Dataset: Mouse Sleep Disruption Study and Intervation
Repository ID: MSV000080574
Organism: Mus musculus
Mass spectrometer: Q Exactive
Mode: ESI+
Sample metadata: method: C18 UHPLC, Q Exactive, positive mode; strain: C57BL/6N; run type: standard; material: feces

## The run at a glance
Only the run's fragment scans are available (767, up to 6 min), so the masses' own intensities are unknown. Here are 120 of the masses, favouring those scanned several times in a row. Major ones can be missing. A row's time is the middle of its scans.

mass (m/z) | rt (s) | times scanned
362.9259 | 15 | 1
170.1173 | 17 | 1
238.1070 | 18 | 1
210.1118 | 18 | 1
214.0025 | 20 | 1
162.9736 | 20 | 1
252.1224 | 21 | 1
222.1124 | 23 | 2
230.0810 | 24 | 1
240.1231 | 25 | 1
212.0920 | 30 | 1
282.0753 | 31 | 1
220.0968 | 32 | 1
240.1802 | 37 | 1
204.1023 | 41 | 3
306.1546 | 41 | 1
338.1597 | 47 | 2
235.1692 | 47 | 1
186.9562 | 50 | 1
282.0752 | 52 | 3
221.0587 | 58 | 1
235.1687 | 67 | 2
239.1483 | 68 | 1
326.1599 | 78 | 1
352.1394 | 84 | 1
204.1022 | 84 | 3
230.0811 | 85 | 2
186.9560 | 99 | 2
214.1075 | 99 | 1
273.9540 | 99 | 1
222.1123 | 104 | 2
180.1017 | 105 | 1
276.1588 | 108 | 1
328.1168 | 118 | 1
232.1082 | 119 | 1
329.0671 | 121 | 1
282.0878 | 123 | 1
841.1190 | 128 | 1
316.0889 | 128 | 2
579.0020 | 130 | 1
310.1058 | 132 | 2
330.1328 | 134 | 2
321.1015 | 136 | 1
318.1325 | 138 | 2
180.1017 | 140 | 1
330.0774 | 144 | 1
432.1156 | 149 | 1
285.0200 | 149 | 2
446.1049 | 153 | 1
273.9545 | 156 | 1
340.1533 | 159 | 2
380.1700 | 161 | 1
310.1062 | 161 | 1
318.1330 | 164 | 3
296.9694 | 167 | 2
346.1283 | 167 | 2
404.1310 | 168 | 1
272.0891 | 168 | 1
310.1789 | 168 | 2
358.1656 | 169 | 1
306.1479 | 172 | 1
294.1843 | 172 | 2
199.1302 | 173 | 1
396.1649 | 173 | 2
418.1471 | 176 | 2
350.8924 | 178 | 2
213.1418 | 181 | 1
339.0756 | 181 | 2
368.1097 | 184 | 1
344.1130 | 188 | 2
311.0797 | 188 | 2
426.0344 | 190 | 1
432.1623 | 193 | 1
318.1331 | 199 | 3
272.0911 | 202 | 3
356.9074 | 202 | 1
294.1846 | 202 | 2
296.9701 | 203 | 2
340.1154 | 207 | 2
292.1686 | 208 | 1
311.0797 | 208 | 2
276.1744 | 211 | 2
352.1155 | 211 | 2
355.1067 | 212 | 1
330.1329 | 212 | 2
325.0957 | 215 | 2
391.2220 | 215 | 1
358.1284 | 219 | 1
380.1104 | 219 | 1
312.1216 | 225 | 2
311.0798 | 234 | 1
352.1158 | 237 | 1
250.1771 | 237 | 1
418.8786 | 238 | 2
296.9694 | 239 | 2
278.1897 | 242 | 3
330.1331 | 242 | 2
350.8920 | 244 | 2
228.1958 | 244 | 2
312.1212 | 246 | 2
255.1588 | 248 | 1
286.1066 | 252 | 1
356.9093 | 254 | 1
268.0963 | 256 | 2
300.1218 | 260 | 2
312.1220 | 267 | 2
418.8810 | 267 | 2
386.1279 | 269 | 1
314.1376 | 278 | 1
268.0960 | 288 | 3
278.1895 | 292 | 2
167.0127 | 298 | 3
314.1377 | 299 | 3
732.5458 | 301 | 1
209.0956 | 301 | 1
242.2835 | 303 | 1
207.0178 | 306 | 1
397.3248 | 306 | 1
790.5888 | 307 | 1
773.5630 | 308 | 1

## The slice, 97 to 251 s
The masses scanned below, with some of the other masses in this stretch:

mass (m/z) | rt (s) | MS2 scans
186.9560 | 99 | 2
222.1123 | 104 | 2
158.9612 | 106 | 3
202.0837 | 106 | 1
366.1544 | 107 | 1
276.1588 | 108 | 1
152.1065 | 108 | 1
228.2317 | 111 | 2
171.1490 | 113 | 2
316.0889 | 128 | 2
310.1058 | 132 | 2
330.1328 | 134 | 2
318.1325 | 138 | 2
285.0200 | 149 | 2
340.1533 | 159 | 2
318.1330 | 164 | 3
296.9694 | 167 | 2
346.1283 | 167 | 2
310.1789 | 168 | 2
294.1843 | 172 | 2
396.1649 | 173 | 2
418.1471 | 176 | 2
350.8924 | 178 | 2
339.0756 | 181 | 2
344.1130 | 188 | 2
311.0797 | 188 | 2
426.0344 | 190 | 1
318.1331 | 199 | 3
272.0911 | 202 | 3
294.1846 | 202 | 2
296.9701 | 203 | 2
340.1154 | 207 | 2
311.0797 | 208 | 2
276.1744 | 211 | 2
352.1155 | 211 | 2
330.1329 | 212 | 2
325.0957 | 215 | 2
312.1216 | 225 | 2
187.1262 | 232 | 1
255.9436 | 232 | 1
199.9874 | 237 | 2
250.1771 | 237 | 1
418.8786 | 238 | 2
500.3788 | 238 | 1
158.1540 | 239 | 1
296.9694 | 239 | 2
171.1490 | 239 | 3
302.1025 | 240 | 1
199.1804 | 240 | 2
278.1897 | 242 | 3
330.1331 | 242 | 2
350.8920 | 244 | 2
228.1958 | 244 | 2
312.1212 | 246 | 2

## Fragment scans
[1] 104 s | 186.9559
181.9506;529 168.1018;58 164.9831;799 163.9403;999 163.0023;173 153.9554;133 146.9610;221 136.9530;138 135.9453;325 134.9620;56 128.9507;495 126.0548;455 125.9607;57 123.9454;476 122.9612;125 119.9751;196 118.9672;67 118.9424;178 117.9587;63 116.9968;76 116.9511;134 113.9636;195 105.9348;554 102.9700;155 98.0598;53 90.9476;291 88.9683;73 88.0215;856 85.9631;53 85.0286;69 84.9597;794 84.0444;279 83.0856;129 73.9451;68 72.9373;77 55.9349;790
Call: Likely inorganic or metal-containing ion.

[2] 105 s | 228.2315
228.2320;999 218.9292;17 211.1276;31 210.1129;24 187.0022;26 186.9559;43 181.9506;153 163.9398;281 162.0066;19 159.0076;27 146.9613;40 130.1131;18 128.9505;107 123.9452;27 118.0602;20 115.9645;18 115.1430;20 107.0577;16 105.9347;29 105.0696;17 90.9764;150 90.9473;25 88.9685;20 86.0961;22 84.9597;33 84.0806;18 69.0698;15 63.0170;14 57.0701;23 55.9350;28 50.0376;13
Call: Likely inorganic or metal-containing ion. A better scan would help confirm this.

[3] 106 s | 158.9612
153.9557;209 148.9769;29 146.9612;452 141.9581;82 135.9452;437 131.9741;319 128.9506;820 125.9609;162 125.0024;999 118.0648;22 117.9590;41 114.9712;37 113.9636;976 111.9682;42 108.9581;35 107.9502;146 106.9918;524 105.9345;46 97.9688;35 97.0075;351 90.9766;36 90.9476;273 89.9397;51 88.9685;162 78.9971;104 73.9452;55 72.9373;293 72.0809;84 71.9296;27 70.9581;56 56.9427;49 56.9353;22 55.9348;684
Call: Likely inorganic or metal-containing ion.

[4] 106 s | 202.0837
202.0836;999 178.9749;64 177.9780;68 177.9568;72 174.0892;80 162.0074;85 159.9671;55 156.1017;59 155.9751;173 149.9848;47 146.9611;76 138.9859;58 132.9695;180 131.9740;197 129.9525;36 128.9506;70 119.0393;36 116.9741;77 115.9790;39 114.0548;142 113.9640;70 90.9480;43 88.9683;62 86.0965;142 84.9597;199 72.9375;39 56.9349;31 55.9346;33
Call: Composition C10H13NNaO2+; not identified further. Another ion of the same compound would help confirm this.

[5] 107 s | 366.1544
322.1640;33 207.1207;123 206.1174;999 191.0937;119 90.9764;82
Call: Best ion formula, uncertain: C18H24NO7+.
Fragment ions: 206.1174 C12H16NO2+; 191.0937 C11H13NO2+•

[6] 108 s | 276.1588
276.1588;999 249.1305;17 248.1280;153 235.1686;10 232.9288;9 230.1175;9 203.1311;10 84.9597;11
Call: Best ion formula, uncertain: C16H22NO3+.
Fragment ions: 276.1588 C16H22NO3+ (precursor); 248.1280 C14H18NO3+ (C2H4 lost); 230.1175 C14H16NO2+ (C2H6O lost)

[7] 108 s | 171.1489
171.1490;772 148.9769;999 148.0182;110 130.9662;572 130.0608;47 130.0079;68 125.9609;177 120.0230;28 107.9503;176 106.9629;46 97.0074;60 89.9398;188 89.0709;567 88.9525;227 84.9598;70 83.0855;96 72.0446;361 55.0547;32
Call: Best ion formula, uncertain: C9H19N2O+. Much of the strong signal is not assigned to this ion.

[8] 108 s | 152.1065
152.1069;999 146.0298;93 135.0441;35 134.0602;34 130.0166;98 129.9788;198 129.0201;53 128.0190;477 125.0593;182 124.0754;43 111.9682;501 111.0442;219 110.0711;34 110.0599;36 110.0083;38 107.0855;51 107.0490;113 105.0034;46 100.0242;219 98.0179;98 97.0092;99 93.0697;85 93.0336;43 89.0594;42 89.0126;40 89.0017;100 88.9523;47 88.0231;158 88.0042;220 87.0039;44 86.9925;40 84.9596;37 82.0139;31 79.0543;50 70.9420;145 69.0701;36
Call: Best ion formula, uncertain: C9H14NO+. Much of the strong signal is not assigned to this ion.

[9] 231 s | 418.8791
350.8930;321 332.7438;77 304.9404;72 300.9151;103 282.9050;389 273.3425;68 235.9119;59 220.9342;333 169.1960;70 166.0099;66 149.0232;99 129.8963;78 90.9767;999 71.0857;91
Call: Likely inorganic or metal-containing ion.

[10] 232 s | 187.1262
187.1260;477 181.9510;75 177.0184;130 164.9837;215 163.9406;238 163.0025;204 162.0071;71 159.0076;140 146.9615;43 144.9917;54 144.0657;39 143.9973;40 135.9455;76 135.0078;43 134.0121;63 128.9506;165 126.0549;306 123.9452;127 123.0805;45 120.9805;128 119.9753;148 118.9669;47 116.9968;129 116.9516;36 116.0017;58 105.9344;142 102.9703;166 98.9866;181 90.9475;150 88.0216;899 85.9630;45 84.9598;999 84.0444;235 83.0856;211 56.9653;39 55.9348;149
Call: Best ion formula, uncertain: C9H19N2S+. This spectrum alone may not be enough to confirm it. Much of the strong signal is not assigned to this ion.

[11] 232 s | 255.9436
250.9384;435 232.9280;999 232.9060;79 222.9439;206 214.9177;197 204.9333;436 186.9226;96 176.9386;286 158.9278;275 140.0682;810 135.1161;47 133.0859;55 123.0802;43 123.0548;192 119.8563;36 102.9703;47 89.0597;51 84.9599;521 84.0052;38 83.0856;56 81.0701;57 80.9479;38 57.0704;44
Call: Likely inorganic or metal-containing ion.

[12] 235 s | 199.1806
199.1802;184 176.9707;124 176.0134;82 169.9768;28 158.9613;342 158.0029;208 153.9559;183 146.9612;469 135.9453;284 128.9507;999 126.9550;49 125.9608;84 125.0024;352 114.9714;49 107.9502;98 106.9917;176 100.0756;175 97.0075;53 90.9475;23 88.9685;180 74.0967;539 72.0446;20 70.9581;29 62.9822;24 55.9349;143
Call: Best ion formula, uncertain: C11H23N2O+. Another ion of the same compound would help confirm this. Much of the strong signal is not assigned to this ion.

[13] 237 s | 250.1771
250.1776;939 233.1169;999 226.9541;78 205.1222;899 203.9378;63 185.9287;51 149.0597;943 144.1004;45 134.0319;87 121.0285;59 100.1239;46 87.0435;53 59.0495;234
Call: Composition C13H25NNaO2+; not identified further. Another ion of the same compound would help confirm this. Much of the strong signal is not assigned to this ion.

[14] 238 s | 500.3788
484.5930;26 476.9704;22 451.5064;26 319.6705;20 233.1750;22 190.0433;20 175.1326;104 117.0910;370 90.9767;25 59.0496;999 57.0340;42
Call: [M+NH4]+ of C24H50O9, probably PPG (8), CC(O)COC(C)COC(C)COC(C)COC(C)COC(C)COC(C)COC(C)CO. Class: Organooxygen compounds.
Candidates for C24H50O9 [M+NH4]+, with the chance of each: PPG (8), CC(O)COC(C)COC(C)COC(C)COC(C)COC(C)COC(C)COC(C)CO (71%); CC(O)COC(C)COC(C)COC(C)COCC(C)OCC(C)OCC(C)OCC(C)O (6%); other (23%)
Fragment ions: 175.1326 C9H19O3+; 117.0910 C6H13O2+; 59.0496 C3H7O+; 57.0340 C3H5O+

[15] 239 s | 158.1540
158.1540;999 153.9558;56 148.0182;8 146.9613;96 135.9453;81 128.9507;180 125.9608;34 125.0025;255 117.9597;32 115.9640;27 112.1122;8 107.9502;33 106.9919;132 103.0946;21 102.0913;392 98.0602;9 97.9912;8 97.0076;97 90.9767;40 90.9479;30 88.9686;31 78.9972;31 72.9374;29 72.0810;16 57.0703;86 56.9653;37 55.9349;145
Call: C9H20NO+; most likely C9H19NO as [M+H]+. No structure assigned.

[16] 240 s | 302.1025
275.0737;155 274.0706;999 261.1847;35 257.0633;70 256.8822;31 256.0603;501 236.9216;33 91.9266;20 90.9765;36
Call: Best ion formula, uncertain: C16H16NO5+.
Candidates for C16H15NO5 [M+H]+, with the chance of each: CCOC(=O)c1cn2c(cc1=O)-c1cc(O)c(O)cc1CC2 (7%); CCOC(=O)c1cn2c3c(cc(OC)cc3c1=O)C(=O)CC2 (7%); other (86%)
Fragment ions: 274.0706 C14H12NO5+ (C2H4 lost); 256.0603 C14H10NO4+ (C2H6O lost)

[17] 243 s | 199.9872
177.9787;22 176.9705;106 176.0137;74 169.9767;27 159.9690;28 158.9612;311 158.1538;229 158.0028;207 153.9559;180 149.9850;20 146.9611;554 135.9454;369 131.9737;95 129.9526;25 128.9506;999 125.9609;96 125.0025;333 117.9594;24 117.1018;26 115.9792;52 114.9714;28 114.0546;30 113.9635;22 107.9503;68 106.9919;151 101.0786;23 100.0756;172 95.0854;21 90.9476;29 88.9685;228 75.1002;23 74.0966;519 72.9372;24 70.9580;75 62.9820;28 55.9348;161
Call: Likely inorganic or metal-containing ion.

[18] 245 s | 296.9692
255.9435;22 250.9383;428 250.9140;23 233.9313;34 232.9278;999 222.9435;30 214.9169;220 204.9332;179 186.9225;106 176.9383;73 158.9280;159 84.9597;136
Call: Likely inorganic or metal-containing ion.

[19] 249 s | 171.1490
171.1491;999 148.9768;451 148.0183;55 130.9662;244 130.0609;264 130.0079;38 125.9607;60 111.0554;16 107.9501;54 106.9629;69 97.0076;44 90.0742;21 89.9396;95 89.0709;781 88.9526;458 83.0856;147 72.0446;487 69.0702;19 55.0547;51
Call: C9H19N2O+; most likely C9H18N2O as [M+H]+. No structure assigned.

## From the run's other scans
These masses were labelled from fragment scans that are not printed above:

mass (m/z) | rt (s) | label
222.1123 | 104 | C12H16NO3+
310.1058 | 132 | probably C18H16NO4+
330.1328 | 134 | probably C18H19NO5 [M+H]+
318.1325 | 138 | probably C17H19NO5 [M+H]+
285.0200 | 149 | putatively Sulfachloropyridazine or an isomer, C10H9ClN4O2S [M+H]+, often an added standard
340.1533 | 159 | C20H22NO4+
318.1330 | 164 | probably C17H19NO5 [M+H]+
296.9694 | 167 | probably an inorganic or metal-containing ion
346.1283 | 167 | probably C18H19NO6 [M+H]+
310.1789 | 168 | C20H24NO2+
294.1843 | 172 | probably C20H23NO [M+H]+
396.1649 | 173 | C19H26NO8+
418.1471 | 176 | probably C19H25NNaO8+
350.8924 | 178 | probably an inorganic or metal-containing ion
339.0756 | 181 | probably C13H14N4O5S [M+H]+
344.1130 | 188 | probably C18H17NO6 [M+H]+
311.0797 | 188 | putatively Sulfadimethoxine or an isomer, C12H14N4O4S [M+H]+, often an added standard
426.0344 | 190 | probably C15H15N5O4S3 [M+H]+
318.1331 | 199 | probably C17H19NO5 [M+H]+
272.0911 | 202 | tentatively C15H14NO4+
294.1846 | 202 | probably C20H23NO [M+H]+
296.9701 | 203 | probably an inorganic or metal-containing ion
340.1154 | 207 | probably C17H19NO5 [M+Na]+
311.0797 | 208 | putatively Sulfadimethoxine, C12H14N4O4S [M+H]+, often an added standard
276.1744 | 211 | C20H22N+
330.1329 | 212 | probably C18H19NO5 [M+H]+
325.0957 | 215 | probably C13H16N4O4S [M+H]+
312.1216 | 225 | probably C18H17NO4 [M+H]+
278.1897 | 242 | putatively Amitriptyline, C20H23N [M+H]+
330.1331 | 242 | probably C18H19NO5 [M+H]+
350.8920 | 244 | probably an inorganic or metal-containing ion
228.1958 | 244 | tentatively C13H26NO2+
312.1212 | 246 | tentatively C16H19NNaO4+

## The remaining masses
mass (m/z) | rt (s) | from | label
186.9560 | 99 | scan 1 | probably an inorganic or metal-containing ion
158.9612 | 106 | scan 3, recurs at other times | probably an inorganic or metal-containing ion (perhaps background, or a peak's tail)
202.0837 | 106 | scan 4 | probably C10H13NNaO2+
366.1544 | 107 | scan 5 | tentatively C18H24NO7+
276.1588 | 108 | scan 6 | tentatively C16H22NO3+
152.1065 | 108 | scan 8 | tentatively C9H14NO+ (the spectrum may be mixed)
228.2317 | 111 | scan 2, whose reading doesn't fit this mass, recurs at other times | not assigned (perhaps background, or a peak's tail)
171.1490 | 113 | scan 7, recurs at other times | tentatively C9H19N2O+ (the spectrum may be mixed) (perhaps background, or a peak's tail)
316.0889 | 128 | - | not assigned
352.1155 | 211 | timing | probably [M+Na]+ of the molecule that gives 330.1329 (C18H19NO5)
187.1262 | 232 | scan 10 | tentatively C9H19N2S+ (the spectrum may be mixed)
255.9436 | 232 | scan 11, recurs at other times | probably an inorganic or metal-containing ion (perhaps background, or a peak's tail)
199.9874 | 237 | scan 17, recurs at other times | probably an inorganic or metal-containing ion (perhaps background, or a peak's tail)
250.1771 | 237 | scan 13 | probably C13H25NNaO2+ (the spectrum may be mixed)
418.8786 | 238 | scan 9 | probably an inorganic or metal-containing ion
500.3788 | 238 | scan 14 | likely PPG (8), C24H50O9 [M+NH4]+, usually a lab contaminant
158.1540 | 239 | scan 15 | probably C9H19NO [M+H]+
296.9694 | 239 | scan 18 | probably an inorganic or metal-containing ion
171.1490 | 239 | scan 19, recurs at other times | probably C9H18N2O [M+H]+ (perhaps background, or a peak's tail)
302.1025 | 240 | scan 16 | tentatively C16H16NO5+
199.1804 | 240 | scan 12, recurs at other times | tentatively C11H23N2O+ (the spectrum may be mixed) (perhaps background, or a peak's tail)

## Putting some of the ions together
- At 212 s, 2 masses probably come from one molecule, C18H19NO5: 330.1329 [M+H]+ and 352.1155 [M+Na]+.